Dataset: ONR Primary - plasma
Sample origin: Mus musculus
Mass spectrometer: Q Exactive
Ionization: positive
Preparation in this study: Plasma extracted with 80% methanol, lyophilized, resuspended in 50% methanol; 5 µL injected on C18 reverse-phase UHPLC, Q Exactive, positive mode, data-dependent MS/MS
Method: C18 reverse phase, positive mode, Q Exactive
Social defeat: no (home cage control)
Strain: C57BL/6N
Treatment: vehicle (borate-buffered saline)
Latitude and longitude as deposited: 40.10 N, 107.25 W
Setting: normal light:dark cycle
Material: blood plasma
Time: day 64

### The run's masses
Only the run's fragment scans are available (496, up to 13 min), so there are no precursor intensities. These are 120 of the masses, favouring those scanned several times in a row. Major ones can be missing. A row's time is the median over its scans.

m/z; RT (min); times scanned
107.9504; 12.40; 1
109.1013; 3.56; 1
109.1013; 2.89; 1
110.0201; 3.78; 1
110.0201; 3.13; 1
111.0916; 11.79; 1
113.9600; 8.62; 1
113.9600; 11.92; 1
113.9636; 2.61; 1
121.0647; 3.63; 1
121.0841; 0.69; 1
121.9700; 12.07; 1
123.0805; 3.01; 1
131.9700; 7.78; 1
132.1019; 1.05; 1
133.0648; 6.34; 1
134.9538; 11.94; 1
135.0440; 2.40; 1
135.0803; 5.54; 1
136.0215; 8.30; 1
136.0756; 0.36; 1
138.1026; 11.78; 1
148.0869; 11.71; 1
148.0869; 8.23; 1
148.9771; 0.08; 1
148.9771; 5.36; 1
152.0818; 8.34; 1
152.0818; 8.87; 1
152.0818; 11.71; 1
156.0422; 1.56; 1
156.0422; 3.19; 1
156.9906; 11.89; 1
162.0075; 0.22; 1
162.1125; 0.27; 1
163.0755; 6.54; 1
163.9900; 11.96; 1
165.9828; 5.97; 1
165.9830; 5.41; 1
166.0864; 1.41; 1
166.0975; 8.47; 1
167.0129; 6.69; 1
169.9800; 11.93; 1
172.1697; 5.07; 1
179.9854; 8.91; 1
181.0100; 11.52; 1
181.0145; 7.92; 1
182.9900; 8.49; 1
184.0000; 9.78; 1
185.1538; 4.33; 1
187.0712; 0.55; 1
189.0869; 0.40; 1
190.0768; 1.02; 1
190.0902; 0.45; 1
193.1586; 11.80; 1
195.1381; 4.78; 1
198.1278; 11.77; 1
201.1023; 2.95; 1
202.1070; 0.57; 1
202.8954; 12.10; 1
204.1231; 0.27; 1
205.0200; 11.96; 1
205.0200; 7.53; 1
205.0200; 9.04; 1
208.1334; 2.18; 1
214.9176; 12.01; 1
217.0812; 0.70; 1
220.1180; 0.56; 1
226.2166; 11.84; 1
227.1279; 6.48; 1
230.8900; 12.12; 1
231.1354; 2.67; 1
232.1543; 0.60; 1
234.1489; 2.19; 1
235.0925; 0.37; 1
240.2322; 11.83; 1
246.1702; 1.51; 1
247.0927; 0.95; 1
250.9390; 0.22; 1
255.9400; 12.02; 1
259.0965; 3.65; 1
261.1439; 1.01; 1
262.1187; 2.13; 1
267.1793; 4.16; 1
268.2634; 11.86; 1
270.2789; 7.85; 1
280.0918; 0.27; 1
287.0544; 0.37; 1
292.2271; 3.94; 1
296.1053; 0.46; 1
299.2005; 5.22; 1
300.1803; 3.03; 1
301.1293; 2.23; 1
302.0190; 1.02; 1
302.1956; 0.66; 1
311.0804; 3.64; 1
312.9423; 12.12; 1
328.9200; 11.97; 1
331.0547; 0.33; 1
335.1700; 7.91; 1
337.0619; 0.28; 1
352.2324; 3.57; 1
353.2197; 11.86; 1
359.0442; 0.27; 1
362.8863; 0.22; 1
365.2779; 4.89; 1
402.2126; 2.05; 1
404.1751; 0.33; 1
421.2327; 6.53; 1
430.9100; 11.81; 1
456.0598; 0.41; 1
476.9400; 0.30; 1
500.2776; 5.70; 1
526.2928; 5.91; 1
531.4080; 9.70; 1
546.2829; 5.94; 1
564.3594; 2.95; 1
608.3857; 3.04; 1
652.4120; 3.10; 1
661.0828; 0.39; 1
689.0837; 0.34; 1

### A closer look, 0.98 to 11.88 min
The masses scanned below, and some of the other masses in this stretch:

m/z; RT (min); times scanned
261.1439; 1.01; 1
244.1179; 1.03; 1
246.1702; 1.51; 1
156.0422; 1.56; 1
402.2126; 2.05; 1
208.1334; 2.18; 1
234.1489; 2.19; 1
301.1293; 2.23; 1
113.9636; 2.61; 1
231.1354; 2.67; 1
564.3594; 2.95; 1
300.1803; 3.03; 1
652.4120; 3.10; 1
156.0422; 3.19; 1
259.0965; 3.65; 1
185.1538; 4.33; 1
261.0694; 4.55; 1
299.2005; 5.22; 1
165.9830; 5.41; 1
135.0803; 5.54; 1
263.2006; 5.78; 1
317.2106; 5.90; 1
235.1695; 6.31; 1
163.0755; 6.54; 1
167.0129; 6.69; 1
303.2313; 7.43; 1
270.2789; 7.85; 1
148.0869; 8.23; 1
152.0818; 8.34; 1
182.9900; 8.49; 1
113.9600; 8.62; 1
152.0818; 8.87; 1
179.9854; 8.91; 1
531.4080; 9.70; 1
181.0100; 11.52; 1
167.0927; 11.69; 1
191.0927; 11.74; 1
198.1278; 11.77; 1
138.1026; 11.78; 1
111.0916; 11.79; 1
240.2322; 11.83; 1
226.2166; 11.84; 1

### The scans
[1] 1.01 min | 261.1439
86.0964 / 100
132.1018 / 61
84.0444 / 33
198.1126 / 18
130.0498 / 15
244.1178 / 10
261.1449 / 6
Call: Level 2: gamma-Glutamylleucine | C11H20N2O5 | [M+H]+ | CC(C)CC(N=C(O)CCC(N)C(=O)O)C(=O)O No standard was run, so an isomer is possible.
Annotated peaks:
- 261.1449 = C11H21N2O5+ precursor
- 244.1178 = C11H18NO5+ loss of NH3
- 198.1126 = C10H16NO3+ loss of CH5NO2
- 132.1018 = C6H14NO2+ loss of C5H7NO3
- 130.0498 = C5H8NO3+ loss of C6H13NO2
- 86.0964 = C5H12N+ loss of C6H9NO5
- 84.0444 = C4H6NO+ loss of C7H15NO4

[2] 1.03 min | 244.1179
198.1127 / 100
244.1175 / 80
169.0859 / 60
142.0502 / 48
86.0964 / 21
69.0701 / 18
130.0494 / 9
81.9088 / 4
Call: Elutes with scan 1, and together they fit one molecule, C11H20N2O5, as [M+H]+ there and [M+H-NH3]+ here. So this ion is probably C11H18NO5+.
Possible structures for C11H17NO5 [M+H]+ (probability):
- CC(C)CC(C(=O)O)N1CC(C(=O)O)CC1=O (0.37)
- CCC(C)C(C(=O)O)N1CC(C(=O)O)CC1=O (0.05)
- none of these (0.58)
Annotated peaks:
- 244.1175 = C11H18NO5+ precursor
- 198.1127 = C10H16NO3+ loss of CH2O2
- 169.0859 = C9H13O3+ loss of C2H5NO2
- 142.0502 = C6H8NO3+ loss of C5H10O2
- 130.0494 = C5H8NO3+ loss of C6H10O2
- 86.0964 = C5H12N+ loss of C6H6O5
- 69.0701 = C5H9+ loss of C6H9NO5

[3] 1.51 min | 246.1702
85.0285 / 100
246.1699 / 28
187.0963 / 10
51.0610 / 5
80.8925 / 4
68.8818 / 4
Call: Ion formula C12H24NO4+; adduct and structure open. (p = 0.92).
Annotated peaks:
- 246.1699 = C12H24NO4+ precursor
- 187.0963 = C9H15O4+ loss of C3H9N
- 85.0285 = C4H5O2+ loss of C8H19NO2

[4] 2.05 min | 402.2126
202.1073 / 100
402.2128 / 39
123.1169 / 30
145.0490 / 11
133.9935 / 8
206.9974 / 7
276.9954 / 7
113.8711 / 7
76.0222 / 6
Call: Likely formula C19H31NO8 ([M+H]+, ion C19H32NO8+). (p = 0.94).
Possible structures for C19H31NO8 [M+H]+ (probability):
- CC1(C)CC(OC(=O)CCC(=O)O)CC(C)(C)N1CCOC(=O)CCC(=O)O (in silico) (0.22)
- none of these (0.78)
Annotated peaks:
- 402.2128 = C19H32NO8+ precursor
- 202.1073 = C9H16NO4+
- 145.0490 = C6H9O4+
- 123.1169 = C9H15+

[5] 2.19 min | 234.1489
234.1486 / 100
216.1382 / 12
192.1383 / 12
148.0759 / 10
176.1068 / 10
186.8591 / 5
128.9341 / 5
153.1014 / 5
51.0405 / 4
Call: Ion formula C14H20NO2+; adduct and structure open. (p = 1.00).
Annotated peaks:
- 234.1486 = C14H20NO2+ precursor
- 216.1382 = C14H18NO+ loss of H2O
- 192.1383 = C12H18NO+ loss of C2H2O
- 176.1068 = C11H14NO+ loss of C3H6O
- 148.0759 = C9H10NO+ loss of C5H10O

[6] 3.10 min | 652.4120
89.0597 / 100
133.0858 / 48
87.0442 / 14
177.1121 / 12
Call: Formula C28H58O15, ion [M+NH4]+. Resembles HO-PEG14-OH (OCCOCCOCCOCCOCCOCCOCCOCCOCCOCCOCCOCCOCCOCCO) but not peak for peak; possibly an isomer.
Annotated peaks:
- 177.1121 = C8H17O4+
- 133.0858 = C6H13O3+
- 89.0597 = C4H9O2+
- 87.0442 = C4H7O2+

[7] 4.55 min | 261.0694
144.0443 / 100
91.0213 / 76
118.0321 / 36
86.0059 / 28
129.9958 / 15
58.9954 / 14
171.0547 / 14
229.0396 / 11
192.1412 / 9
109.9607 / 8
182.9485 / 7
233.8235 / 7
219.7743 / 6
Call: Ion formula C13H13N2O2S+; adduct and structure open. (p = 0.90).
Annotated peaks:
- 171.0547 = C10H7N2O+ loss of C3H6OS
- 144.0443 = C9H6NO+ loss of C4H7NOS
- 129.9958 = C4H4NO2S+ loss of C9H9N
- 118.0321 = C4H8NOS+ loss of C9H5NO
- 91.0213 = C3H7OS+ loss of C10H6N2O
- 86.0059 = C3H4NS+ loss of C10H9NO2
- 58.9954 = C2H3S+

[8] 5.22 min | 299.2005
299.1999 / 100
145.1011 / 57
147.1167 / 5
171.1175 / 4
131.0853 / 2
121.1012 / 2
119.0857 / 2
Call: Ion formula C20H27O2+; adduct and structure open. (p = 1.00).
Annotated peaks:
- 299.1999 = C20H27O2+ precursor
- 171.1175 = C13H15+ loss of C7H12O2
- 147.1167 = C11H15+ loss of C9H12O2
- 145.1011 = C11H13+ loss of C9H14O2

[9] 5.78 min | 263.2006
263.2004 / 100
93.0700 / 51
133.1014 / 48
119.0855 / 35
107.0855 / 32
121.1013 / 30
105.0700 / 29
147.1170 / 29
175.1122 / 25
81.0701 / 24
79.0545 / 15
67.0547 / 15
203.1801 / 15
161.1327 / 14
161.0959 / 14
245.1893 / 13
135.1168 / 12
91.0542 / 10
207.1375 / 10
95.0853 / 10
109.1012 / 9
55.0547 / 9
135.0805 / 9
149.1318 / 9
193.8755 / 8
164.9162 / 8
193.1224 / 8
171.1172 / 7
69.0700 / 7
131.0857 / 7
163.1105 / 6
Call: Ion formula C17H27O2+; adduct and structure open. (p = 1.00).
Annotated peaks:
- 263.2004 = C17H27O2+ precursor
- 245.1893 = C17H25O+ loss of H2O
- 207.1375 = C13H19O2+ loss of C4H8
- 203.1801 = C15H23+ loss of C2H4O2
- 193.1224 = C12H17O2+ loss of C5H10
- 175.1122 = C12H15O+ loss of C5H12O
- 161.1327 = C12H17+ loss of C5H10O2
- 161.0959 = C11H13O+ loss of C6H14O
- 149.1318 = C11H17+ loss of C6H10O2
- 147.1170 = C11H15+ loss of C6H12O2
- 135.1168 = C10H15+ loss of C7H12O2
- 135.0805 = C9H11O+ loss of C8H16O
- 133.1014 = C10H13+ loss of C7H14O2
- 131.0857 = C10H11+ loss of C7H16O2
- 121.1013 = C9H13+ loss of C8H14O2
- 119.0855 = C9H11+ loss of C8H16O2
- 109.1012 = C8H13+ loss of C9H14O2
- 107.0855 = C8H11+ loss of C9H16O2
- 105.0700 = C8H9+ loss of C9H18O2
- 95.0853 = C7H11+ loss of C10H16O2
- 93.0700 = C7H9+ loss of C10H18O2
- 91.0542 = C7H7+ loss of C10H20O2
- 81.0701 = C6H9+ loss of C11H18O2
- 79.0545 = C6H7+ loss of C11H20O2
- 69.0700 = C5H9+ loss of C12H18O2
- 67.0547 = C5H7+ loss of C12H20O2
- 55.0547 = C4H7+

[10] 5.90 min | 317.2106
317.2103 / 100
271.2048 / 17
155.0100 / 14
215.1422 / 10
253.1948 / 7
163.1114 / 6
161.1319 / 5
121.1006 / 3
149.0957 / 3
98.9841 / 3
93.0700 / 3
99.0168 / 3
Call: Likely formula C20H28O3 ([M+H]+, ion C20H29O3+). (p = 0.93).
Possible structures for C20H28O3 [M+H]+ (probability):
- 7-oxo-13-epi-pimara-8,15-dien-18-oic acid, C=CC1(C)CCC2=C(C1)C(=O)CC1C(C)(C(=O)O)CCCC21C (0.25)
- C=CC1(C)CCC2=C(CCC3C(C)(C(=O)O)CCCC23C)C1=O (0.16)
- C=C1C(=O)C23CCC4C(C)(C(=O)O)CCCC4(C)C2CCC1C3 (0.07)
- C=CC1(C)CC2CCC3C(C)(C(=O)O)CCCC3(C)C2=CC1=O (0.07)
- CC(C)C1=CCC2C(=CCC3C(C)(C(=O)O)CCCC23C)C1=O (0.06)
- none of these (0.39)
Annotated peaks:
- 317.2103 = C20H29O3+ precursor
- 271.2048 = C19H27O+ loss of CH2O2
- 253.1948 = C19H25+ loss of CH2O2 + H2O
- 215.1422 = C15H19O+ loss of C5H10O2
- 163.1114 = C11H15O+ loss of C9H14O2
- 161.1319 = C12H17+ loss of C8H12O3
- 149.0957 = C10H13O+ loss of C10H16O2
- 121.1006 = C9H13+ loss of C11H16O3
- 93.0700 = C7H9+

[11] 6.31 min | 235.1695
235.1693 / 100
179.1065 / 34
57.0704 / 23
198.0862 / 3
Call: Likely formula C15H22O2 ([M+H]+, ion C15H23O2+). (p = 0.91).
Possible structures for C15H22O2 [M+H]+ (probability):
- 3,5-Ditert-butyl-4-hydroxybenzaldehyde, CC(C)(C)c1cc(C=O)cc(C(C)(C)C)c1O (0.44)
- 3,5-Di-tert-butylsalicylaldehyde, CC(C)(C)c1cc(C=O)c(O)c(C(C)(C)C)c1 (0.13)
- [2,6-di(butan-2-yl)phenyl] formate, CCC(C)c1cccc(C(C)CC)c1OC=O (0.04)
- none of these (0.39)
Annotated peaks:
- 235.1693 = C15H23O2+ precursor
- 179.1065 = C11H15O2+ loss of C4H8
- 57.0704 = C4H9+ loss of C11H14O2

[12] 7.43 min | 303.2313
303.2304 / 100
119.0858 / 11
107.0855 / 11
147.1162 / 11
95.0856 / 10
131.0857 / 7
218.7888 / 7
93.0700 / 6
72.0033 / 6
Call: Ion formula C20H31O2+; adduct and structure open. (p = 1.00).
Annotated peaks:
- 303.2304 = C20H31O2+ precursor
- 147.1162 = C11H15+ loss of C9H16O2
- 131.0857 = C10H11+ loss of C10H20O2
- 119.0858 = C9H11+ loss of C11H20O2
- 107.0855 = C8H11+ loss of C12H20O2
- 95.0856 = C7H11+
- 93.0700 = C7H9+

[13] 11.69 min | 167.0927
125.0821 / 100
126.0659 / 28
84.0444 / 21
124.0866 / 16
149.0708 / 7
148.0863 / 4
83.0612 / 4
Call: Likely formula C7H10N4O ([M+H]+, ion C7H11N4O+). (p = 0.93).
Possible structures for C7H10N4O [M+H]+ (probability):
- N-(2-amino-6-methylpyrimidin-4-yl)acetamide, CC(=O)Nc1cc(C)nc(N)n1 (0.20)
- CC(=O)Nc1nc(N)ncc1C (in silico) (0.03)
- CC(=O)Nc1nnc(C)c(C)n1 (in silico) (0.03)
- none of these (0.74)
Annotated peaks:
- 126.0659 = C5H8N3O+ loss of C2H3N
- 125.0821 = C5H9N4+ loss of C2H2O
- 124.0866 = C6H10N3+ loss of HNCO
- 84.0444 = C4H6NO+ loss of C3H5N3

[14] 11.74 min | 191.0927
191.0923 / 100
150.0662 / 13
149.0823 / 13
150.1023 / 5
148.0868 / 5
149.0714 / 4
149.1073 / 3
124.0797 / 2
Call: Ion formula C9H11N4O+; adduct and structure open. (p = 1.00).
Annotated peaks:
- 191.0923 = C9H11N4O+ precursor
- 150.0662 = C7H8N3O+ loss of C2H3N
- 149.0823 = C7H9N4+ loss of C2H2O
- 149.0714 = C8H9N2O+ loss of CH2N2
- 148.0868 = C8H10N3+ loss of HNCO

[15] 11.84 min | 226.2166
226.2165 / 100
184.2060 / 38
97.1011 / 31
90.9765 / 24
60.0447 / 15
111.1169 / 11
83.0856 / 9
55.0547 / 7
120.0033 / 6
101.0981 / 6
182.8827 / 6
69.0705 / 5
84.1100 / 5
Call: Ion formula C14H28NO+; adduct and structure open. (p = 1.00).
Annotated peaks:
- 226.2165 = C14H28NO+ precursor
- 184.2060 = C12H26N+ loss of C2H2O
- 111.1169 = C8H15+ loss of C6H13NO
- 97.1011 = C7H13+ loss of C7H15NO
- 83.0856 = C6H11+ loss of C8H17NO
- 69.0705 = C5H9+ loss of C9H19NO
- 60.0447 = C2H6NO+ loss of C12H22
- 55.0547 = C4H7+ loss of C10H21NO

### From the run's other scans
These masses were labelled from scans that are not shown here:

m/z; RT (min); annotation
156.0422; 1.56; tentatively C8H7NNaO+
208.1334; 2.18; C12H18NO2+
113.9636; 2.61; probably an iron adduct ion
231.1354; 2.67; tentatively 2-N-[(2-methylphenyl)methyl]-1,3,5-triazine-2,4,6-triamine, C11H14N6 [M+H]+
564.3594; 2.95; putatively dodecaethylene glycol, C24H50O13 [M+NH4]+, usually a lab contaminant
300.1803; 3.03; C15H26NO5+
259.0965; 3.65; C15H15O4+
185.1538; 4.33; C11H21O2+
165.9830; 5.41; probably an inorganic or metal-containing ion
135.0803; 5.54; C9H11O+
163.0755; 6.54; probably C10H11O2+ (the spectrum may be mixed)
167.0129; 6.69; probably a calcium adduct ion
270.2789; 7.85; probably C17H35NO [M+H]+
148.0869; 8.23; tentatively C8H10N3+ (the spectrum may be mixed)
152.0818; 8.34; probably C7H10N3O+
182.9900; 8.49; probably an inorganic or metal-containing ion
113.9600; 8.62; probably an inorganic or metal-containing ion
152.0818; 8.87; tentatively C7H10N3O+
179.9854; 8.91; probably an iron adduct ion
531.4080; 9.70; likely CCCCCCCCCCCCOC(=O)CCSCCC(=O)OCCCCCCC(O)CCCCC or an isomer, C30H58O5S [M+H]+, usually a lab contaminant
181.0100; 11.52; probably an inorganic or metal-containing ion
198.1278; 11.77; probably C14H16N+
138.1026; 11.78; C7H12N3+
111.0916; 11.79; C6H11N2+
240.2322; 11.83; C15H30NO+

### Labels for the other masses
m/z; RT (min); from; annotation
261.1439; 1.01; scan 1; putatively gamma-Glutamylleucine or an isomer, C11H20N2O5 [M+H]+
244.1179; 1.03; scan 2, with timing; probably [M+H-NH3]+ of the molecule that gives 261.1439 (putatively gamma-Glutamylleucine or an isomer)
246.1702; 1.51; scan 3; C12H24NO4+
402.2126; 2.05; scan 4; probably C19H31NO8 [M+H]+
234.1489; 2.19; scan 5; C14H20NO2+
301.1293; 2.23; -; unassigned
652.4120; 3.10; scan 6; tentatively HO-PEG14-OH or an isomer, C28H58O15 [M+NH4]+, usually a lab contaminant
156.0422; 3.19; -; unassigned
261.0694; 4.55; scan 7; C13H13N2O2S+
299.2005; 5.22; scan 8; C20H27O2+
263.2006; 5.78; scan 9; C17H27O2+
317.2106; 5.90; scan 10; probably C20H28O3 [M+H]+
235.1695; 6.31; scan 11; probably C15H22O2 [M+H]+
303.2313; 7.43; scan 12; C20H31O2+
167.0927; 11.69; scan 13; probably C7H10N4O [M+H]+
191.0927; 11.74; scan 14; C9H11N4O+
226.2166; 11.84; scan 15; C14H28NO+

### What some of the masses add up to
- At 1.01 min, 2 masses probably come from one molecule, putatively gamma-Glutamylleucine or an isomer (C11H20N2O5): 261.1439 [M+H]+ and 244.1179 [M+H-NH3]+.